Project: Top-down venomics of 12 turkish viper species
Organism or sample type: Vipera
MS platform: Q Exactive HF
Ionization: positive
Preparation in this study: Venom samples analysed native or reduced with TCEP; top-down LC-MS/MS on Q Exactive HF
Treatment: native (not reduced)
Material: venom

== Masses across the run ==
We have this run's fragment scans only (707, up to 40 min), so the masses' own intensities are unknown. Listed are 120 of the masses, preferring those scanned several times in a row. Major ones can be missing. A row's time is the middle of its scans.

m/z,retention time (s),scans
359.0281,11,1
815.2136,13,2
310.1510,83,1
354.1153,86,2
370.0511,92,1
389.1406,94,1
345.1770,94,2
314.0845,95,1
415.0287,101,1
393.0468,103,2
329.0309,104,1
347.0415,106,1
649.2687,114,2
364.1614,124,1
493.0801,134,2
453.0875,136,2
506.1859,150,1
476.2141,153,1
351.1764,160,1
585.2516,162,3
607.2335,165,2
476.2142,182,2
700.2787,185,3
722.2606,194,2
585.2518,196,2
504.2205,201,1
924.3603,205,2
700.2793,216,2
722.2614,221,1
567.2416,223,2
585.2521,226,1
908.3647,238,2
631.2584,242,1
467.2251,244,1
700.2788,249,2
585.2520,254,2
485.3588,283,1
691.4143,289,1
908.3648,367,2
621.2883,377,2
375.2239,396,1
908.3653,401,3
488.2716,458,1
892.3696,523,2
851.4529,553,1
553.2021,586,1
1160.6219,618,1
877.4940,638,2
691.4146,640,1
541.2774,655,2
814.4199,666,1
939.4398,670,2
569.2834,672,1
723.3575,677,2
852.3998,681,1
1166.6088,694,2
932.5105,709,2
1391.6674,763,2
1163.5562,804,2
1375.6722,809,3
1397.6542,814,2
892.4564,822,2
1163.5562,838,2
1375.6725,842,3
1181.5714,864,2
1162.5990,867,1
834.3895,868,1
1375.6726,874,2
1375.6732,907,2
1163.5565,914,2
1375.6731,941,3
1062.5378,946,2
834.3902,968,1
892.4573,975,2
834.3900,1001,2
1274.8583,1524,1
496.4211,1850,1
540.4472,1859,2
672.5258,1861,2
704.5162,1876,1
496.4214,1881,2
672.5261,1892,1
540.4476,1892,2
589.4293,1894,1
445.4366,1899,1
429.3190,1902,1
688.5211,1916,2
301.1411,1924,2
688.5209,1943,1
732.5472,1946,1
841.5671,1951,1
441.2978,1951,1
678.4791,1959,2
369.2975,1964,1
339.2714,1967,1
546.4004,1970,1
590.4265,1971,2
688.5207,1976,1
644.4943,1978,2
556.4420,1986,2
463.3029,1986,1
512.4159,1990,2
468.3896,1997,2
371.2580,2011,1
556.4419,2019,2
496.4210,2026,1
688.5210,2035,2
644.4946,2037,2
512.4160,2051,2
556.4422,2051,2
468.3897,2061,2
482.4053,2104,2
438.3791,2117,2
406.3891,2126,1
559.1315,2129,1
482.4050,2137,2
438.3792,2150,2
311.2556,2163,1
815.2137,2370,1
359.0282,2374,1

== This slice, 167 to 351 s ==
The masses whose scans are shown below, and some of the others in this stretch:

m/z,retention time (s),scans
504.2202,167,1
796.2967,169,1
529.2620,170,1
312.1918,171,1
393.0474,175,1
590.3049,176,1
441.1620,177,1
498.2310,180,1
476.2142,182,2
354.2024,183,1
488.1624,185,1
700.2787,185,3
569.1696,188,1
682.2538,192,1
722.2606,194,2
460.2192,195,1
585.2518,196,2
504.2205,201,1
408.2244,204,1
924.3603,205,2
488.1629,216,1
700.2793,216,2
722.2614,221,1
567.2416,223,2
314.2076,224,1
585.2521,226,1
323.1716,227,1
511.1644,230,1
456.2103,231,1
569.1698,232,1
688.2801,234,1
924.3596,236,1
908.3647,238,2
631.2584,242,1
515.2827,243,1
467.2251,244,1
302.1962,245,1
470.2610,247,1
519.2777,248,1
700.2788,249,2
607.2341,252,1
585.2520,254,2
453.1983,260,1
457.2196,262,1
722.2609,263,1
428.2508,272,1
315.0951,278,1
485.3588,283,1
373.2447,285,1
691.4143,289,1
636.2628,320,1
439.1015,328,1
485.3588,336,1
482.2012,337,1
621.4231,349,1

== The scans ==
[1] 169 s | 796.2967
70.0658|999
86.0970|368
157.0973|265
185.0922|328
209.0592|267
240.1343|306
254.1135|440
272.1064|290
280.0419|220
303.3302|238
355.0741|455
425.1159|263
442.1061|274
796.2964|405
Low-mass fragments fit 157.0973 C7H13N2O2+, 86.0970 C5H12N+, 70.0658 C4H8N+. Commonly read as 86.0970 (leucine or isoleucine immonium), 70.0658 (proline immonium), though other structures fit. Formula: undetermined. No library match.

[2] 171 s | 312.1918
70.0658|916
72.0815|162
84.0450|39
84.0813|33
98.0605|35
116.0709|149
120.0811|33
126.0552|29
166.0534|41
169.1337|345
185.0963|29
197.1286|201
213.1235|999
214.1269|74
Characteristic ions: 70.0658 pyrrolinium (proline/pyrrolidine immonium). Val-pro-pro, C15H25N3O4, [M+H]+, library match (level 2). SMILES CC(C)C(N)C(=O)N1CCCC1C(=O)N1CCCC1C(=O)O A positional isomer or stereoisomer could give the same spectrum.

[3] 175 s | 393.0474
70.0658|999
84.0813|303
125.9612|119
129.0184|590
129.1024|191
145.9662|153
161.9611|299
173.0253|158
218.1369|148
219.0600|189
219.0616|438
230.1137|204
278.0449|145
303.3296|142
Likely inorganic or metal-containing ion. This scan alone may not settle the call.

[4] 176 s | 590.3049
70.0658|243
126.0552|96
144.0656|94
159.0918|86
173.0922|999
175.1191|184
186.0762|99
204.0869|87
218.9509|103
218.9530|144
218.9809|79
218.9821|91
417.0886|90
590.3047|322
Low-mass fragments fit 173.0922 C7H13N2O3+, 159.0918 C10H11N2+, 144.0656 C6H10NO3+, 126.0552 C6H8NO2+, 70.0658 C4H8N+. Commonly read as 70.0658 (proline immonium), though other structures fit. Formula: undetermined. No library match.

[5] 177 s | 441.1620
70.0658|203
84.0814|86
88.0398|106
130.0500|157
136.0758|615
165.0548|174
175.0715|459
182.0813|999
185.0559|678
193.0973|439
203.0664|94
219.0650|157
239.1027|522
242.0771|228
Fragment formulas: 185.0559 C7H9N2O4+, 182.0813 C9H12NO3+. Ion C18H25N4O9+, likely [M+H]+ of C18H24N4O9; structure open. Class: Polypeptides.

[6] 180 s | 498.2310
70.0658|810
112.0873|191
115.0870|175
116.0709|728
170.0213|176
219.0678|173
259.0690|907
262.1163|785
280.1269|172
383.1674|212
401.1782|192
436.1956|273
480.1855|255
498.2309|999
Peaks explained: 262.1163 C8H16N5O5+, 259.0690 C8H11N4O6+, 70.0658 C4H8N+. Ion C20H32N7O8+, likely [M+H]+ of C20H31N7O8; structure open.

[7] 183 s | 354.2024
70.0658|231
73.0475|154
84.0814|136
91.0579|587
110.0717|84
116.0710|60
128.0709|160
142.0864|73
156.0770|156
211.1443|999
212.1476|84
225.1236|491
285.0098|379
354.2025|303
Low-mass fragments fit 156.0770 C6H10N3O2+, 128.0709 C6H10NO2+, 110.0717 C5H8N3+, 84.0814 C5H10N+, 70.0658 C4H8N+. Commonly read as 70.0658 (proline immonium), though other structures fit. Formula: undetermined. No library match.

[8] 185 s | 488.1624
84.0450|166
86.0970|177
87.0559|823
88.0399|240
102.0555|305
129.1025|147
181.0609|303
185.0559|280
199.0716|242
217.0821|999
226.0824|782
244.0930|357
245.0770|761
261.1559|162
Low-mass fragments fit 102.0555 C4H8NO2+, 88.0399 C3H6NO2+, 87.0559 C3H7N2O+, 86.0970 C5H12N+, 84.0450 C4H6NO+. Commonly read as 86.0970 (leucine or isoleucine immonium), 84.0450 (glutamate or glutamine fragment), though other structures fit. Formula candidates: C18H26N5O11+ 0.38. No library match.

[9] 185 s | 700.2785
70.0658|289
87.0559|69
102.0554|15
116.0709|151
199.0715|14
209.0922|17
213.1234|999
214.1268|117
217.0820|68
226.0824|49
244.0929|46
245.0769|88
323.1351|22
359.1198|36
Fragment formulas: 213.1234 C10H17N2O3+, 116.0709 C5H10NO2+, 70.0658 C4H8N+. Composition C28H42N7O14+; not identified further.

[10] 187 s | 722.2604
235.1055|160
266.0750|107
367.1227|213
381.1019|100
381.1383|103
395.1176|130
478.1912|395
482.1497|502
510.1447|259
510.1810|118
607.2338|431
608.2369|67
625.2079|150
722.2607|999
Ion C28H41N7NaO14+, likely [M+Na]+ of C28H41N7O14; structure open. Another ion of the same compound would help confirm this.

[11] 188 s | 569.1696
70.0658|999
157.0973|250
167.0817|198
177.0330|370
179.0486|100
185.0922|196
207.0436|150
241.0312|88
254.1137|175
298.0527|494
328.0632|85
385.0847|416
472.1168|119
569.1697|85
Assigned product ions: 185.0922 C8H13N2O3+, 167.0817 C8H11N2O2+, 70.0658 C4H8N+. Level 4: C28H22FN8O5+.

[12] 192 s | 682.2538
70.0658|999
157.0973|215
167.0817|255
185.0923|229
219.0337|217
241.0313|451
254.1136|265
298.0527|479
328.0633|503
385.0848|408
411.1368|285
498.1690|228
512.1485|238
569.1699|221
Low-mass fragments fit 167.0817 C8H11N2O2+, 157.0973 C7H13N2O2+, 70.0658 C4H8N+. Commonly read as 70.0658 (proline immonium), though other structures fit. Formula: undetermined. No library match.

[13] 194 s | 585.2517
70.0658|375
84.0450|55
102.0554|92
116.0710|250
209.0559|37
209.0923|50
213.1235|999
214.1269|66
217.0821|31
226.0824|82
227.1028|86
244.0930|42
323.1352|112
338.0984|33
Peaks explained: 213.1235 C10H17N2O3+, 70.0658 C4H8N+. Ion C24H37N6O11+, likely [M+H]+ of C24H36N6O11; structure open.
Ranked candidates for C24H36N6O11 [M+H]+:
- NC(=O)CC(NC(=O)C(N)CCC(=O)O)C(=O)NC(CCC(=O)O)C(=O)N1CCCC1C(=O)N1CCCC1C(=O)O (in silico), p=0.20
- something else, p=0.80

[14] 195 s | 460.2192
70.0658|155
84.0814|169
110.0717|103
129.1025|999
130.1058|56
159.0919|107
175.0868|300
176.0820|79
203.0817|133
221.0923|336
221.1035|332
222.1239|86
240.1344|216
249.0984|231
Assigned ions: 249.0984 C11H13N4O3+, 221.0923 C11H13N2O3+, 175.0868 C10H11N2O+, 129.1025 C6H13N2O+. Composition C22H30N5O6+; not identified further.

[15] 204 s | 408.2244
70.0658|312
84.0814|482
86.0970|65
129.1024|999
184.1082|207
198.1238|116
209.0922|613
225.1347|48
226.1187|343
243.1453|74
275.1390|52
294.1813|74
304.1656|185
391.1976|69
Fragment formulas: 226.1187 C10H16N3O3+, 209.0922 C10H13N2O3+, 184.1082 C8H14N3O2+, 129.1024 C6H13N2O+, 84.0814 C5H10N+, 70.0658 C4H8N+. Ion C19H30N5O5+, likely [M+H]+ of C19H29N5O5; structure open.
Ranked candidates for C19H29N5O5 [M+H]+:
- Asn-Lys-Phe, NCCCCC(NC(=O)C(N)CC(N)=O)C(=O)NC(Cc1ccccc1)C(=O)O, p=0.19
- Phe-Lys-Asn, NCCCCC(NC(=O)C(N)Cc1ccccc1)C(=O)NC(CC(N)=O)C(=O)O, p=0.08
- Lys-Asn-Phe, NCCCCC(N)C(=O)NC(CC(N)=O)C(=O)NC(Cc1ccccc1)C(=O)O, p=0.08
- CC(N)C(=O)NC(CCCCN)C(=O)NC(CC(=O)c1ccccc1N)C(=O)O (in silico), p=0.03
- something else, p=0.62

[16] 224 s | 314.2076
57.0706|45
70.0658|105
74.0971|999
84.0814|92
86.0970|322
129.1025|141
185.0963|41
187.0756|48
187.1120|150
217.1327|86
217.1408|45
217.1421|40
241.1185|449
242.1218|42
Formula candidates: C15H28N3O4+ 0.54. The first would be C15H27N3O4 as [M+H]+. If C15H28N3O4+: assigned ions: 241.1185 C11H17N2O4+, 187.1120 C13H15O+, 86.0970 C5H12N+, 74.0971 C4H12N+. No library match.

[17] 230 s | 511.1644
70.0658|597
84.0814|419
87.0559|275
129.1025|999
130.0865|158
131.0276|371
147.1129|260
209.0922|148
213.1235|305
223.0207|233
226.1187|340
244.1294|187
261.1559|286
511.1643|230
Assigned ions: 129.1025 C6H13N2O+, 84.0814 C5H10N+, 70.0658 C4H8N+. Ion formula probably C17H31N6O8S2+.
Ranked candidates for C17H30N6O8S2 [M+H]+:
- NCCCCC(NC(=O)C(CC(N)=O)NC(=O)C(CSSCC(N)C(=O)O)NC=O)C(=O)O (in silico), p=0.13
- something else, p=0.87

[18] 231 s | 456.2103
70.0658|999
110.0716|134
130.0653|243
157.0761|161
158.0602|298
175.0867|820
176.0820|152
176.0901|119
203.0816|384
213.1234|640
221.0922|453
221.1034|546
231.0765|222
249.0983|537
Ion C19H30N5O8+, likely [M+H]+ of C19H29N5O8; structure open. This scan alone may not settle the call.

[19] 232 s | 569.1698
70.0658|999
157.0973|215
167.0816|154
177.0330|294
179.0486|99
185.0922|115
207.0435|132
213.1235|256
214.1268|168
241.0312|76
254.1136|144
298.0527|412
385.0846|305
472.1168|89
Low-mass fragments fit 157.0973 C7H13N2O2+, 70.0658 C4H8N+. Commonly read as 70.0658 (proline immonium), though other structures fit. Formula: undetermined. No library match.

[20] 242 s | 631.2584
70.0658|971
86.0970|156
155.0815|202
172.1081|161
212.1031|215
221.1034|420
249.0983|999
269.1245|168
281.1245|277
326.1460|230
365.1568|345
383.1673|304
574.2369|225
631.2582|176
Low-mass fragments fit 172.1081 C7H14N3O2+, 86.0970 C5H12N+, 70.0658 C4H8N+. Commonly read as 86.0970 (leucine or isoleucine immonium), 70.0658 (proline immonium), though other structures fit. Formula: undetermined. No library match.

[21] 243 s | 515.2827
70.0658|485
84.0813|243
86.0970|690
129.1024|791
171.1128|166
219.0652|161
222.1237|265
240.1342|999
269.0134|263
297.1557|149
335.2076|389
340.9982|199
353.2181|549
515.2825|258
Fragment formulas: 129.1024 C6H13N2O+, 86.0970 C5H12N+. Ion formula probably C22H39N6O8+.

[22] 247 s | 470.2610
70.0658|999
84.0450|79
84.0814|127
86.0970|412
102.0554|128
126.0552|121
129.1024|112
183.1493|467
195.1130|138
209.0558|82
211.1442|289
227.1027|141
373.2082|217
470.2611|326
Low-mass fragments fit 126.0552 C6H8NO2+, 102.0554 C4H8NO2+, 86.0970 C5H12N+, 84.0814 C5H10N+, 70.0658 C4H8N+. Commonly read as 86.0970 (leucine or isoleucine immonium), 70.0658 (proline immonium), though other structures fit. Formula candidates: C21H36N5O7+ 0.19. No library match. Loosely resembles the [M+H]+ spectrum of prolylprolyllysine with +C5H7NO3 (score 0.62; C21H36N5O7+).

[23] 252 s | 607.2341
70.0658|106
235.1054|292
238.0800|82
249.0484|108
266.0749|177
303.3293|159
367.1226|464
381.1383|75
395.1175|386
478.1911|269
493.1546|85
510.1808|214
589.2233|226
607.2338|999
Ion C24H36N6NaO11+, likely [M+Na]+ of C24H36N6O11; structure open. Another ion of the same compound would help confirm this.

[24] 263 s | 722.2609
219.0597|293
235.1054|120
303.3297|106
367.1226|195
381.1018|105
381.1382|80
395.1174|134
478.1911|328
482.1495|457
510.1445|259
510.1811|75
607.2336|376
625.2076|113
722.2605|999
Formula: undetermined. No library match.

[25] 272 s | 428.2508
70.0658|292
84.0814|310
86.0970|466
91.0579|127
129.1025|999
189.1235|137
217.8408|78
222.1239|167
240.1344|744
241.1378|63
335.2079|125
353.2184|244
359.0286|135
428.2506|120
Assigned ions: 240.1344 C11H18N3O3+, 129.1025 C6H13N2O+. Ion formula probably C19H34N5O6+.

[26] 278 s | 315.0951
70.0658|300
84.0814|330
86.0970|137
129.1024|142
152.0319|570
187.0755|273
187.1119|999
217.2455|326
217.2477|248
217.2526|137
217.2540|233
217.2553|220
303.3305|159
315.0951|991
Fragments: 187.1119 C13H15O+, 152.0319 C5H7NNaO3+, 84.0814 C5H10N+. Ion formula probably C14H16N2NaO5+.

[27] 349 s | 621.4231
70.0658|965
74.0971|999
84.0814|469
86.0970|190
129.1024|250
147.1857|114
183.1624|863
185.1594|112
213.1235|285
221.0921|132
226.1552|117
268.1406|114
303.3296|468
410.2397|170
Low-mass fragments fit 129.1024 C6H13N2O+, 86.0970 C5H12N+, 84.0814 C5H10N+, 74.0971 C4H12N+, 70.0658 C4H8N+. Commonly read as 86.0970 (leucine or isoleucine immonium), 84.0814 (lysine or pipecolate immonium), 70.0658 (proline immonium), though other structures fit. Formula: undetermined. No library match.

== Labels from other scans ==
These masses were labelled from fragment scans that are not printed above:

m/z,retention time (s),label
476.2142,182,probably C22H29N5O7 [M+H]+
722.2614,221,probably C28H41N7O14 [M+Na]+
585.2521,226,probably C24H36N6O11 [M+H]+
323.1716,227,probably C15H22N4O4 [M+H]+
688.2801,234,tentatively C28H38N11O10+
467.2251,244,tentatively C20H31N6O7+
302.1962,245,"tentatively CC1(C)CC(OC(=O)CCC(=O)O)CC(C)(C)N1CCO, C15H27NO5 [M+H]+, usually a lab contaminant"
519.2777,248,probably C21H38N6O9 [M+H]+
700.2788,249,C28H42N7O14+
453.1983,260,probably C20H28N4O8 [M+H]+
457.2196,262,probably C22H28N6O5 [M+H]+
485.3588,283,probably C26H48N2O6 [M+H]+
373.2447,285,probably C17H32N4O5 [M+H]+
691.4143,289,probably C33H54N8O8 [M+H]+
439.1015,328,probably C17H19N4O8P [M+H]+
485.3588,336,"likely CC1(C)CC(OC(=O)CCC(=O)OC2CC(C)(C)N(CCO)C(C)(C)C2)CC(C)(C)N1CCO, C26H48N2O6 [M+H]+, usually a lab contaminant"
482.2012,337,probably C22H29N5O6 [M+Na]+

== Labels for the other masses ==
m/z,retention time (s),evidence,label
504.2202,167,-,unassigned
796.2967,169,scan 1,unassigned
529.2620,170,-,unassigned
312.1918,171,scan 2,"putatively Val-pro-pro, C15H25N3O4 [M+H]+"
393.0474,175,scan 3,probably an inorganic or metal-containing ion
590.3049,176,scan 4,unassigned
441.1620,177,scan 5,probably C18H24N4O9 [M+H]+
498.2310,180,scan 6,probably C20H31N7O8 [M+H]+
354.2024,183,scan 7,unassigned
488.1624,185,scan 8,unassigned
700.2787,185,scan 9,C28H42N7O14+
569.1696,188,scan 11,C28H22FN8O5+
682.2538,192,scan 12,unassigned
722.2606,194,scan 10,probably C28H41N7O14 [M+Na]+
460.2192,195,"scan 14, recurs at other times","C22H30N5O6+ (perhaps background, or a peak's tail)"
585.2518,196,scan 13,probably C24H36N6O11 [M+H]+
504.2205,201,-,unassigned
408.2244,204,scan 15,probably C19H29N5O5 [M+H]+
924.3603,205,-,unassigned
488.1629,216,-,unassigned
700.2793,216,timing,probably [M+H]+ of the molecule that gives 722.2614 (C28H41N7O14)
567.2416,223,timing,probably [M+H-H2O]+ of the molecule that gives 585.2521 (C24H36N6O11)
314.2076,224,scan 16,unassigned
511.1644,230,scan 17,tentatively C17H31N6O8S2+
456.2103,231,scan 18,probably C19H29N5O8 [M+H]+
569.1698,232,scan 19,unassigned
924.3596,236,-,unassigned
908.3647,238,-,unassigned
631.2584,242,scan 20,unassigned
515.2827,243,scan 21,tentatively C22H39N6O8+
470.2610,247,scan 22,unassigned
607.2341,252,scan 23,probably C24H36N6O11 [M+Na]+
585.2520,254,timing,probably [M+H]+ of the molecule that gives 607.2341 (C24H36N6O11)
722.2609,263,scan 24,unassigned
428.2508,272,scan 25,tentatively C19H34N5O6+
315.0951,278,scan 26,tentatively C14H16N2NaO5+
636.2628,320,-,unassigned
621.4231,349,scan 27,unassigned

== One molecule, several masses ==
- At 221 s, 2 masses probably come from one molecule, C28H41N7O14: 722.2614 [M+Na]+ and 700.2793 [M+H]+.
- At 226 s, 2 masses probably come from one molecule, C24H36N6O11: 585.2521 [M+H]+ and 567.2416 [M+H-H2O]+.
- At 252 s, 2 masses probably come from one molecule, C24H36N6O11: 607.2341 [M+Na]+ and 585.2520 [M+H]+.